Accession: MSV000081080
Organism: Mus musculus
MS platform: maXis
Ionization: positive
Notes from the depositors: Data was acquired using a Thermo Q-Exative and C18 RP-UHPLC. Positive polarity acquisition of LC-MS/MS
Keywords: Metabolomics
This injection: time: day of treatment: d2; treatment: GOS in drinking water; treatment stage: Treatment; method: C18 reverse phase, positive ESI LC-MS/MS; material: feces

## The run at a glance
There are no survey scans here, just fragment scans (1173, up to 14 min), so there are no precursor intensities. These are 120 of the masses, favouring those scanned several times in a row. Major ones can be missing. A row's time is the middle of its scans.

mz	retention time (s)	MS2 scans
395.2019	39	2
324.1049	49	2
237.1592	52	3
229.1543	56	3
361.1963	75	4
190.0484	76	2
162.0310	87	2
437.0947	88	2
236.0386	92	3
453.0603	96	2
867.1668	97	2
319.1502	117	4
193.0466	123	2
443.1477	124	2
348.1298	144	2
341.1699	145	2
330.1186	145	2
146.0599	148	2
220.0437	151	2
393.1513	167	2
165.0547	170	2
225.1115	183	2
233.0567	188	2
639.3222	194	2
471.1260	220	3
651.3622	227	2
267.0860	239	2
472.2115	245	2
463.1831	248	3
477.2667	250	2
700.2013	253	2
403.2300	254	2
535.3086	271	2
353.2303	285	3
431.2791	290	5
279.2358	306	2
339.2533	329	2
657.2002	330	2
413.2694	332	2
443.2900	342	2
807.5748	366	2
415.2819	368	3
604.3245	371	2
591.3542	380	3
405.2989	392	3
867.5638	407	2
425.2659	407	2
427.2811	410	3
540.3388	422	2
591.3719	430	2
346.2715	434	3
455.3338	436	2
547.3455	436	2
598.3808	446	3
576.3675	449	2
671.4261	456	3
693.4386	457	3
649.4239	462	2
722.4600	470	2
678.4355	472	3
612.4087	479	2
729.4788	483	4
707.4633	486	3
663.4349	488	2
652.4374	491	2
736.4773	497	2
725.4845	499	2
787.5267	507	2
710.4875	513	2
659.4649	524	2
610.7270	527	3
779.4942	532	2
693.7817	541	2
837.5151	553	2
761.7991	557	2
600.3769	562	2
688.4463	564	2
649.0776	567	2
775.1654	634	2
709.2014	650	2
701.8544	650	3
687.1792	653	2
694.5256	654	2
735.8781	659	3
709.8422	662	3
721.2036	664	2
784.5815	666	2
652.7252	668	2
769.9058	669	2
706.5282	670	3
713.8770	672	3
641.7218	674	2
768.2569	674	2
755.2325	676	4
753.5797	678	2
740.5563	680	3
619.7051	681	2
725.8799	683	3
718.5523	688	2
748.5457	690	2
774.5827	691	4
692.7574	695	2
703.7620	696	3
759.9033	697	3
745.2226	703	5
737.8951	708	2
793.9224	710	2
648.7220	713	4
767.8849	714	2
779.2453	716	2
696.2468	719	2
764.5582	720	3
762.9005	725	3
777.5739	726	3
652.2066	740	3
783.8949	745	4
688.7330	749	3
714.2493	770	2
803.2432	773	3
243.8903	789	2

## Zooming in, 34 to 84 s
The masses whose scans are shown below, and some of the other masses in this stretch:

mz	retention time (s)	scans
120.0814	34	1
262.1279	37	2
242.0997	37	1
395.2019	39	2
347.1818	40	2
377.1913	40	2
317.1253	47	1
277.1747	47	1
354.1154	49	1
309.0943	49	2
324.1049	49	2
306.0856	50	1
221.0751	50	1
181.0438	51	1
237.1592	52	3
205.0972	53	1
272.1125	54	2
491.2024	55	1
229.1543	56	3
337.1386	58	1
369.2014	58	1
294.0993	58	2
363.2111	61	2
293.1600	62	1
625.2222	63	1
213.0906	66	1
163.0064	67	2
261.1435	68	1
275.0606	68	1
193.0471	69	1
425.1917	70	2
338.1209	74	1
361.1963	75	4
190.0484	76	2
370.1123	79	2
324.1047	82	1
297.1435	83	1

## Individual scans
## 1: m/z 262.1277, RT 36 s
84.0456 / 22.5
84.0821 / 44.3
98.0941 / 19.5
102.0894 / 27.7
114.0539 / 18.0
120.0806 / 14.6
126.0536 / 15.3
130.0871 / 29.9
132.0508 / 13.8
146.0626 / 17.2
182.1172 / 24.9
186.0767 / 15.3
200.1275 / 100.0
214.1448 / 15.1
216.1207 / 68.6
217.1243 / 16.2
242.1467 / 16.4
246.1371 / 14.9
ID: Best ion formula, uncertain: C11H20NO6+.

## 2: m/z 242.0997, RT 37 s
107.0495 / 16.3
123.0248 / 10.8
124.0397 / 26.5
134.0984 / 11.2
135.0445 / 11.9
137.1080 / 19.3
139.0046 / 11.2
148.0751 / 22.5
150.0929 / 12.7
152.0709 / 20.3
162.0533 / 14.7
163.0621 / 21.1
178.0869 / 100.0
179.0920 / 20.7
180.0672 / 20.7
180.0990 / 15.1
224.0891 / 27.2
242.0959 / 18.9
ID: Best ion formula, uncertain: C9H17NNaO5+. Another ion of the same compound would help confirm this.

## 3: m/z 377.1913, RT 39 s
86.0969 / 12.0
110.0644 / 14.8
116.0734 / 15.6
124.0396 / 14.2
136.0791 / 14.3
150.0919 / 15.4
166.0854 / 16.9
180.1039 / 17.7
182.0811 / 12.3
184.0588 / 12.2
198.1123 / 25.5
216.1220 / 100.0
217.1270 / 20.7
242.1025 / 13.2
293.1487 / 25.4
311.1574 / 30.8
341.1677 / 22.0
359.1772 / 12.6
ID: Tentatively O=C(O)CCN(CCCCN(CCC(=O)O)CCC(=O)O)CCC(=O)O or a related isomer (C16H28N2O8, [M+H]+). Estimated probability 0.50.
Fragment ions: m/z 86.0969 C5H12N+; m/z 124.0396 C6H6NO2+; m/z 150.0919 C9H12NO+; m/z 166.0854 C9H12NO2+; m/z 182.0811 C9H12NO3+; m/z 198.1123 C10H16NO3+; m/z 216.1220 C10H18NO4+; m/z 242.1025 C11H16NO5+; m/z 293.1487 C15H21N2O4+
Possible structures for C16H28N2O8 [M+H]+ (probability): O=C(O)CCN(CCCCN(CCC(=O)O)CCC(=O)O)CCC(=O)O, p=0.40; CCOC(=O)CN(CCN(CC(=O)OCC)CC(=O)OCC)CC(=O)O, p=0.13; none of these, p=0.47

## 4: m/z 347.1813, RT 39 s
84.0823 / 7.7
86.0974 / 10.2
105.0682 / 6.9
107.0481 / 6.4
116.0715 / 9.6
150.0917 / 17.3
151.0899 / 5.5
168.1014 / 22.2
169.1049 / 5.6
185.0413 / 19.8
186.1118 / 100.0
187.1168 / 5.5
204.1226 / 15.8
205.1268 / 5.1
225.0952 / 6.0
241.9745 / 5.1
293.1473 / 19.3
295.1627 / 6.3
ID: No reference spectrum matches. Tentative formulas, best first: C15H27N2O7+ 0.88. If right, neutral C15H26N2O7, [M+H]+. If C15H27N2O7+: fragments: 204.1226 C9H18NO4+, 186.1118 C9H16NO3+, 185.0413 C3H9N2O7+, 168.1014 C9H14NO2+, 150.0917 C9H12NO+, 116.0715 C5H10NO2+, 107.0481 C7H7O+.

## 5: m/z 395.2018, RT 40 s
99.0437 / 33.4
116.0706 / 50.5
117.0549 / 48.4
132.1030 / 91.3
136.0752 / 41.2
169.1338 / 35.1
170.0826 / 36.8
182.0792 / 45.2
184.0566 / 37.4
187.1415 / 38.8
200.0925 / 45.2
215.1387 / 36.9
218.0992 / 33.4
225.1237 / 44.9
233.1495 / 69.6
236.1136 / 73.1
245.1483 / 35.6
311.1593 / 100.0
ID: Best ion formula, uncertain: C16H31N2O9+. Another ion of the same compound would help confirm this. Estimated probability 0.69.
Fragment ions: m/z 99.0437 C5H7O2+; m/z 116.0706 C5H10NO2+; m/z 117.0549 C5H9O3+; m/z 136.0752 C8H10NO+; m/z 169.1338 C9H17N2O+; m/z 200.0925 C9H14NO4+; m/z 215.1387 C10H19N2O3+; m/z 233.1495 C10H21N2O4+; m/z 236.1136 C9H18NO6+; m/z 245.1483 C11H21N2O4+; m/z 311.1593 C15H23N2O5+

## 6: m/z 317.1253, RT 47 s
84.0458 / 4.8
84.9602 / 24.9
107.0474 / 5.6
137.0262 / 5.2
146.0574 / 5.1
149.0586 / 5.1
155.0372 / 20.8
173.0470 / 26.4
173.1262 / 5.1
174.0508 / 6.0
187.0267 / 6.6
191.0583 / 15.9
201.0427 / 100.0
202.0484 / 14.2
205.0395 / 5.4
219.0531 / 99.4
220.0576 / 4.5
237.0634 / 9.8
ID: Likely metal adduct ion. Estimated probability 0.60.

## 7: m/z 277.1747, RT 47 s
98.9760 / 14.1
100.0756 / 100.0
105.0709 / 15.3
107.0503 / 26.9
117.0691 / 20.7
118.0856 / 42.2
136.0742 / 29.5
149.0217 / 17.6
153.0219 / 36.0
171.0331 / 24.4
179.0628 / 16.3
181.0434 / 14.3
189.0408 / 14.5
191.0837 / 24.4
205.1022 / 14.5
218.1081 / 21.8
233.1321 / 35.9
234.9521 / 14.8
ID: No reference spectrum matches. No confident formula. Low-mass fragments fit 118.0856 C5H12NO2+.

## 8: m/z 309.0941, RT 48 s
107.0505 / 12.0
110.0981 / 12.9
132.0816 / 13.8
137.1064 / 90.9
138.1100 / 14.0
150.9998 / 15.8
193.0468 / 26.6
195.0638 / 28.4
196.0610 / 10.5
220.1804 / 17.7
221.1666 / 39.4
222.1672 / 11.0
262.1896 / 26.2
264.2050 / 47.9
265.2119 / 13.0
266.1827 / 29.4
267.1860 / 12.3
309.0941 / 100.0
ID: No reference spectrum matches. No confident formula.

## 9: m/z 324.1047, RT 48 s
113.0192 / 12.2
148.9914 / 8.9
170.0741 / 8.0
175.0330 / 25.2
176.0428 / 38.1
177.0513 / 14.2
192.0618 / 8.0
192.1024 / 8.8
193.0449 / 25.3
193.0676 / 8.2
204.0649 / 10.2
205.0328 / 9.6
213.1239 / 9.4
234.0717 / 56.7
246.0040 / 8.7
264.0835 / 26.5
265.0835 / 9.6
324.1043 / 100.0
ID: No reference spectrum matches. No confident formula. Mass differences fit C2H4O2 to 264.0835, C5H8O4 to 192.0618.

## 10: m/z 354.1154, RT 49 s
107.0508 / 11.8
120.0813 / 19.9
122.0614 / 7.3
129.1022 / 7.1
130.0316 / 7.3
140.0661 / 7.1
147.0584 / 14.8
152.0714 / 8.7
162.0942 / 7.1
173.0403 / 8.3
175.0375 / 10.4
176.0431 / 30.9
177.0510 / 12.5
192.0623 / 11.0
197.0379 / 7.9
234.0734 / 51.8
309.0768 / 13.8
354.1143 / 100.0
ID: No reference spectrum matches. No confident formula. Mass differences fit C6H10O5 to 192.0623. Low-mass fragments fit 152.0714 C8H10NO2+, 120.0813 C8H10N+. Commonly read as 120.0813 (phenylalanine immonium), though other structures fit.

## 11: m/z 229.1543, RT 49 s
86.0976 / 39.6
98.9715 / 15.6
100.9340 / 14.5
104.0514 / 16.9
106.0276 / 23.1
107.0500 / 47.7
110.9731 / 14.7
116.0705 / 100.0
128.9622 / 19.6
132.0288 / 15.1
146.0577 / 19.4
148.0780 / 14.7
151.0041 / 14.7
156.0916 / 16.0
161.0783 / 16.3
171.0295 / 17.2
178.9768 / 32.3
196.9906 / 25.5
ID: The ion is C11H21N2O3+. A better scan would help confirm this. Much of the strong signal is not assigned to this ion.

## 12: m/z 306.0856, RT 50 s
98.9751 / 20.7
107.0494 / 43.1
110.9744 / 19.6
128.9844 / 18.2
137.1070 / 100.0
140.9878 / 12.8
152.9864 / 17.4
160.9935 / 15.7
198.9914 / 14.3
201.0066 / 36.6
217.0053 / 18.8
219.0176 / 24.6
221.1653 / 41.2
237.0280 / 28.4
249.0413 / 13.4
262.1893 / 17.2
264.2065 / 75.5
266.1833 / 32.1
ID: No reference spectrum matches. No confident formula. Low-mass fragments fit 137.1070 C8H13N2+, 107.0494 C7H7O+.

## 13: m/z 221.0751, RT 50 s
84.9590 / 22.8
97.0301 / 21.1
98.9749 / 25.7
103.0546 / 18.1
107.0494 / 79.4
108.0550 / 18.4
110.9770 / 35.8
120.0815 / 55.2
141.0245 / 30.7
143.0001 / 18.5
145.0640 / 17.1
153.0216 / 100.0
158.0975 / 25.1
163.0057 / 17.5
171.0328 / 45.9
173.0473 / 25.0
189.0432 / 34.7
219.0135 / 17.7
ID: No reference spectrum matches. No confident formula. Low-mass fragments fit 120.0815 C8H10N+, 107.0494 C7H7O+, 103.0546 C8H7+. Commonly read as 120.0815 (phenylalanine immonium), though other structures fit.

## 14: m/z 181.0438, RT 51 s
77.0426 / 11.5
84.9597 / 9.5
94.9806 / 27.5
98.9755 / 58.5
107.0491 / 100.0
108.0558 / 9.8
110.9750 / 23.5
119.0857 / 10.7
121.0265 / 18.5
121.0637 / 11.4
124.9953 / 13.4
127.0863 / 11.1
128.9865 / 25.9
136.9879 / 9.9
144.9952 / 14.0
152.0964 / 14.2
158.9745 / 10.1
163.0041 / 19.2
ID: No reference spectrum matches. No confident formula.

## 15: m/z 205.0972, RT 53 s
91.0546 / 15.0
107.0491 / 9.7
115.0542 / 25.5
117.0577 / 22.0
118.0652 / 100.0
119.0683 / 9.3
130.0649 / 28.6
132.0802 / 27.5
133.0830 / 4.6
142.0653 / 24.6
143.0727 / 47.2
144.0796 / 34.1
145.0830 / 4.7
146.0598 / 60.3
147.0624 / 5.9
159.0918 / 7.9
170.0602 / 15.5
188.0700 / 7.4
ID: Tryptophan, C11H12N2O2, [M+H]+, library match (level 2). SMILES NC(Cc1c[nH]c2ccccc12)C(=O)O.
Fragment ions: m/z 91.0546 C7H7+; m/z 115.0542 C9H7+; m/z 117.0577 C8H7N+•; m/z 118.0652 C8H8N+ (*c1c[nH]c2ccccc12); m/z 130.0649 C9H8N+ indolylmethyl (quinolinium); m/z 132.0802 C9H10N+ (*Cc1c[nH]c2ccccc12); m/z 142.0653 C10H8N+; m/z 143.0727 C10H9N+•; m/z 146.0598 C9H8NO+; m/z 159.0918 C10H11N2+ tryptophan immonium; m/z 170.0602 C11H8NO+

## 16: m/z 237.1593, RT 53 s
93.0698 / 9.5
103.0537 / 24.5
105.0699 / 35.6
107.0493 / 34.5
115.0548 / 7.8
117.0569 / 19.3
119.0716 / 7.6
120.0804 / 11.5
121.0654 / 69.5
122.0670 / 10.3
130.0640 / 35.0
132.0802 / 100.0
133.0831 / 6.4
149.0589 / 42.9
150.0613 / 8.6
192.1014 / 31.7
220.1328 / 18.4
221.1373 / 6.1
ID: Likely formula C13H20N2O2 ([M+H]+, ion C13H21N2O2+). Estimated probability 0.75.
Fragment ions: m/z 93.0698 C7H9+; m/z 103.0537 C8H7+; m/z 105.0699 C8H9+; m/z 107.0493 C7H7O+; m/z 115.0548 C9H7+; m/z 117.0569 C8H7N+•; m/z 120.0804 C8H10N+; m/z 121.0654 C8H9O+; m/z 132.0802 C9H10N+; m/z 149.0589 C9H9O2+; m/z 192.1014 C11H14NO2+; m/z 220.1328 C13H18NO2+

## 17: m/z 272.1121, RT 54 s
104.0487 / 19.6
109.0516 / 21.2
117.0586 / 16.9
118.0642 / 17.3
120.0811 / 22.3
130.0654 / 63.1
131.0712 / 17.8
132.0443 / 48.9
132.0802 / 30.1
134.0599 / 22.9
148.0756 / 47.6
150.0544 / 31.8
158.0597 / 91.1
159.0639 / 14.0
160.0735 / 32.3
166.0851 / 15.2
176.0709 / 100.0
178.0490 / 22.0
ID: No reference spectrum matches. Tentative formulas, best first: C12H18NO6+ 0.80. If C12H18NO6+: peaks explained: 178.0490 C9H8NO3+, 176.0709 C10H10NO2+, 166.0851 C9H12NO2+, 158.0597 C10H8NO+, 150.0544 C8H8NO2+, 148.0756 C9H10NO+, 134.0599 C8H8NO+, 132.0802 C9H10N+, 132.0443 C8H6NO+, 130.0654 C9H8N+, 120.0811 C8H10N+, 118.0642 C8H8N+, 104.0487 C7H6N+.

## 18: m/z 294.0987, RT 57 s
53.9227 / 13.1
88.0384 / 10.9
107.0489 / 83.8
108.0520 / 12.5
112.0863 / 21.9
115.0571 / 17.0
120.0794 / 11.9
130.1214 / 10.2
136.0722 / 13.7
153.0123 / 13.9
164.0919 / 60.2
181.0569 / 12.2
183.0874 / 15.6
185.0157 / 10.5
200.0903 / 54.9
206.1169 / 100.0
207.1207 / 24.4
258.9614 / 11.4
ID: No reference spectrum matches. No confident formula. Low-mass fragments fit 112.0863 C5H10N3+, 88.0384 C3H6NO2+.

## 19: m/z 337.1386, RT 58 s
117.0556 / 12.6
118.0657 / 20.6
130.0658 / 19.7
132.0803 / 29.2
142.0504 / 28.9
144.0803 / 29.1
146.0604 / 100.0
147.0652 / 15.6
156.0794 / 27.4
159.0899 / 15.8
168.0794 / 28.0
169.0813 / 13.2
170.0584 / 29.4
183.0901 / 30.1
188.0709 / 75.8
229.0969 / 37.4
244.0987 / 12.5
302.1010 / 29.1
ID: Likely formula C16H20N2O6 ([M+H]+, ion C16H21N2O6+). Estimated probability 0.81.
Fragment ions: m/z 118.0657 C8H8N+; m/z 130.0658 C9H8N+; m/z 132.0803 C9H10N+; m/z 142.0504 C6H8NO3+; m/z 144.0803 C10H10N+; m/z 146.0604 C9H8NO+; m/z 188.0709 C11H10NO2+; m/z 229.0969 C13H13N2O2+; m/z 302.1010 C16H16NO5+
Possible structures for C16H20N2O6 [M+H]+ (probability): NC(Cc1cn(C2OCC(O)C(O)C2O)c2ccccc12)C(=O)O, p=0.23; NC(Cc1c(C2OCC(O)C(O)C2O)[nH]c2ccccc12)C(=O)O, p=0.04; none of these, p=0.73

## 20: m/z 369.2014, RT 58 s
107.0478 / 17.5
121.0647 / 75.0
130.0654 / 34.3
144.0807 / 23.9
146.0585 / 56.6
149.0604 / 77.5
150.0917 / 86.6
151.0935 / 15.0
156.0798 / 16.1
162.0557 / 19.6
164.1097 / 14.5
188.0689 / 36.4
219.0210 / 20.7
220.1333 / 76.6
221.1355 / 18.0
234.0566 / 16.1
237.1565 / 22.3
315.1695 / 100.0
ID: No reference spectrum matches. No confident formula. Mass differences fit 3 H2O to 315.1695. Low-mass fragments fit 156.0798 C11H10N+, 150.0917 C9H12NO+, 144.0807 C10H10N+, 130.0654 C9H8N+. Commonly read as 130.0654 (indole methylene), though other structures fit.

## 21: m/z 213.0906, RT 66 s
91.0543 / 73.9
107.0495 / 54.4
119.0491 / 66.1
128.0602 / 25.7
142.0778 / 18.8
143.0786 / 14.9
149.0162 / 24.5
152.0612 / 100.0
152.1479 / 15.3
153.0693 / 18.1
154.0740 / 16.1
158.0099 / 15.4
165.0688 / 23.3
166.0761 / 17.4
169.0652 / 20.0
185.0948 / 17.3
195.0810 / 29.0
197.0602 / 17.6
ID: The ion is C14H13O2+. Estimated probability 0.98.
Fragment ions: m/z 91.0543 C7H7+; m/z 107.0495 C7H7O+; m/z 119.0491 C8H7O+; m/z 142.0778 C11H10+•; m/z 152.0612 C12H8+•; m/z 153.0693 C12H9+; m/z 165.0688 C13H9+; m/z 169.0652 C12H9O+; m/z 185.0948 C13H13O+; m/z 195.0810 C14H11O+; m/z 197.0602 C13H9O2+

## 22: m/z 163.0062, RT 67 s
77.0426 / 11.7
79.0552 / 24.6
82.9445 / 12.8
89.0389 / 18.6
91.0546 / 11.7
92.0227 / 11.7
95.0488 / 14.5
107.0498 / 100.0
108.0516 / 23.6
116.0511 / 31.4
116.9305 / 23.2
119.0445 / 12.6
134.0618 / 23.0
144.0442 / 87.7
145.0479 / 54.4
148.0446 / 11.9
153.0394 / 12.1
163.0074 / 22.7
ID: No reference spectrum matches. No confident formula.

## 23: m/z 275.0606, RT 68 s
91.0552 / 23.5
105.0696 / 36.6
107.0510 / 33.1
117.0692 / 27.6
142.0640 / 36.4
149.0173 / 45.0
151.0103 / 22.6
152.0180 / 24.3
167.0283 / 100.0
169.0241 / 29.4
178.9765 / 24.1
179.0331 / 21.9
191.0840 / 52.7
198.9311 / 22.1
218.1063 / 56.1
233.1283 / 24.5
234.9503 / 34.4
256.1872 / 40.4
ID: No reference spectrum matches. No confident formula. Low-mass fragments fit 169.0241 C6H5N2O4+.

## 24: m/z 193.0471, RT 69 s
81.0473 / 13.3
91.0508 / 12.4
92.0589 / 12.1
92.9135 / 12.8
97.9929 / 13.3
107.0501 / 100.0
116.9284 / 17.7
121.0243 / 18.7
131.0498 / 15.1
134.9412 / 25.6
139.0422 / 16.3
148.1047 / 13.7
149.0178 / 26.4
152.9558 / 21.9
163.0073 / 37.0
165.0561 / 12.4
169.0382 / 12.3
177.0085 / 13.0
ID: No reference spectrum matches. No confident formula.

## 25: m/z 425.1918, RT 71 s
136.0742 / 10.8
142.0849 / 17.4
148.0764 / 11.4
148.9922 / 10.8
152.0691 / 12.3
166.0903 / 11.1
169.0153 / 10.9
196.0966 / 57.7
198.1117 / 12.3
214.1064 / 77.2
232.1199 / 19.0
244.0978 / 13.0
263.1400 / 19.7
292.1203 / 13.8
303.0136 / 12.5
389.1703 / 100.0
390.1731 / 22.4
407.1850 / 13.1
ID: Likely formula C20H28N2O8 ([M+H]+, ion C20H29N2O8+). Estimated probability 0.91. Class: Carboxylic acids and derivatives.
Fragment ions: m/z 148.0764 C9H10NO+; m/z 196.0966 C10H14NO3+; m/z 198.1117 C10H16NO3+; m/z 214.1064 C10H16NO4+; m/z 232.1199 C13H16N2O2+•; m/z 244.0978 C14H14NO3+; m/z 263.1400 C14H19N2O3+; m/z 292.1203 C18H16N2O2+•; m/z 389.1703 C20H25N2O6+
Possible structures for C20H28N2O8 [M+H]+ (probability): O=C(O)C(Cc1ccccc1)NC(=O)C1CCCN1CC(=O)C(O)C(O)C(O)CO (in silico), p=0.18; O=C(O)C(Cc1ccccc1)NC(=O)C1CCCN1CC1(O)OC(CO)C(O)C1O (in silico), p=0.06; none of these, p=0.76

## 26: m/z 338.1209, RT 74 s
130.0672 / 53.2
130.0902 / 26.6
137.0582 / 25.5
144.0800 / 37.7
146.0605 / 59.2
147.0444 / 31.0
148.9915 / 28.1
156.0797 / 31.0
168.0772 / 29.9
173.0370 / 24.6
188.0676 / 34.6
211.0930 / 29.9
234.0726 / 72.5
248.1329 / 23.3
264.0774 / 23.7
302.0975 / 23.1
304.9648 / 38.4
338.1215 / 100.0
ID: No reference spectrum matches. No confident formula. Low-mass fragments fit 144.0800 C10H10N+.

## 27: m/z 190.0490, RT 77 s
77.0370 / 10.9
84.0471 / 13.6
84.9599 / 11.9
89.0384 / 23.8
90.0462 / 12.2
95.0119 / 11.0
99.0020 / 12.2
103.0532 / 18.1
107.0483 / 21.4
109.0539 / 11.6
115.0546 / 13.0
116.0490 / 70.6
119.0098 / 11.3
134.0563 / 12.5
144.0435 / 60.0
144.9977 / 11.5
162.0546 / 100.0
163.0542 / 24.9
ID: The ion is C10H8NO3+. Estimated probability 0.96.
Fragment ions: m/z 89.0384 C7H5+; m/z 90.0462 C7H6+•; m/z 95.0119 C5H3O2+; m/z 103.0532 C8H7+; m/z 107.0483 C7H7O+; m/z 115.0546 C9H7+; m/z 116.0490 C8H6N+; m/z 144.0435 C9H6NO+; m/z 162.0546 C9H8NO2+

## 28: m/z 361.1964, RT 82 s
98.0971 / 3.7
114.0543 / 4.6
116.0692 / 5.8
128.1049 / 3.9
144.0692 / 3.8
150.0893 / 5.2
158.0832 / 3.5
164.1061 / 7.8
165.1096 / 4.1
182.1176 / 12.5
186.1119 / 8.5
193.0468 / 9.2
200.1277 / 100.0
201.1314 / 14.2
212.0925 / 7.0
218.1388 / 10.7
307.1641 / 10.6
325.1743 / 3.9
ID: The ion is C16H29N2O7+. Estimated probability 0.93.
Fragment ions: m/z 114.0543 C5H8NO2+; m/z 164.1061 C10H14NO+; m/z 182.1176 C10H16NO2+; m/z 186.1119 C9H16NO3+; m/z 200.1277 C10H18NO3+; m/z 212.0925 C10H14NO4+; m/z 218.1388 C10H20NO4+; m/z 307.1641 C16H23N2O4+

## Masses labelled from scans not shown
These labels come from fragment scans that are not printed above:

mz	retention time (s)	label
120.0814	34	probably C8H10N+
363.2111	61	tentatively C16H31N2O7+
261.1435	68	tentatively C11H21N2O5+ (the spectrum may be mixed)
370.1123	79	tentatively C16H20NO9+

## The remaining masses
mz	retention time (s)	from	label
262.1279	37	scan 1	tentatively C11H20NO6+
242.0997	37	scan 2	tentatively C9H17NNaO5+
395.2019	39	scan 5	tentatively C16H31N2O9+
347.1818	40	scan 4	not assigned
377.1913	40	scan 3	tentatively O=C(O)CCN(CCCCN(CCC(=O)O)CCC(=O)O)CCC(=O)O or an isomer, C16H28N2O8 [M+H]+
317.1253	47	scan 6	probably a metal adduct ion
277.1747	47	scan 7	not assigned
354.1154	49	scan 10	not assigned
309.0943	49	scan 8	not assigned
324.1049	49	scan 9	not assigned
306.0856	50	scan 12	not assigned
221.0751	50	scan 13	not assigned
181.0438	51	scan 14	not assigned
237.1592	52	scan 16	probably C13H20N2O2 [M+H]+
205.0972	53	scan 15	putatively Tryptophan, C11H12N2O2 [M+H]+
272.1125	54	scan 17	not assigned
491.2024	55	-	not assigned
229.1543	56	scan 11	probably C11H21N2O3+ (the spectrum may be mixed)
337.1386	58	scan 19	probably C16H20N2O6 [M+H]+
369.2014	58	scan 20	not assigned
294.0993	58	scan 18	not assigned
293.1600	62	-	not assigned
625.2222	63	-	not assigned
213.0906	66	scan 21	C14H13O2+
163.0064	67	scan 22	not assigned
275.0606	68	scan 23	not assigned
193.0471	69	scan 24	not assigned
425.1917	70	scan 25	probably C20H28N2O8 [M+H]+
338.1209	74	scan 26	not assigned
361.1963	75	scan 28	C16H29N2O7+
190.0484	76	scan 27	C10H8NO3+
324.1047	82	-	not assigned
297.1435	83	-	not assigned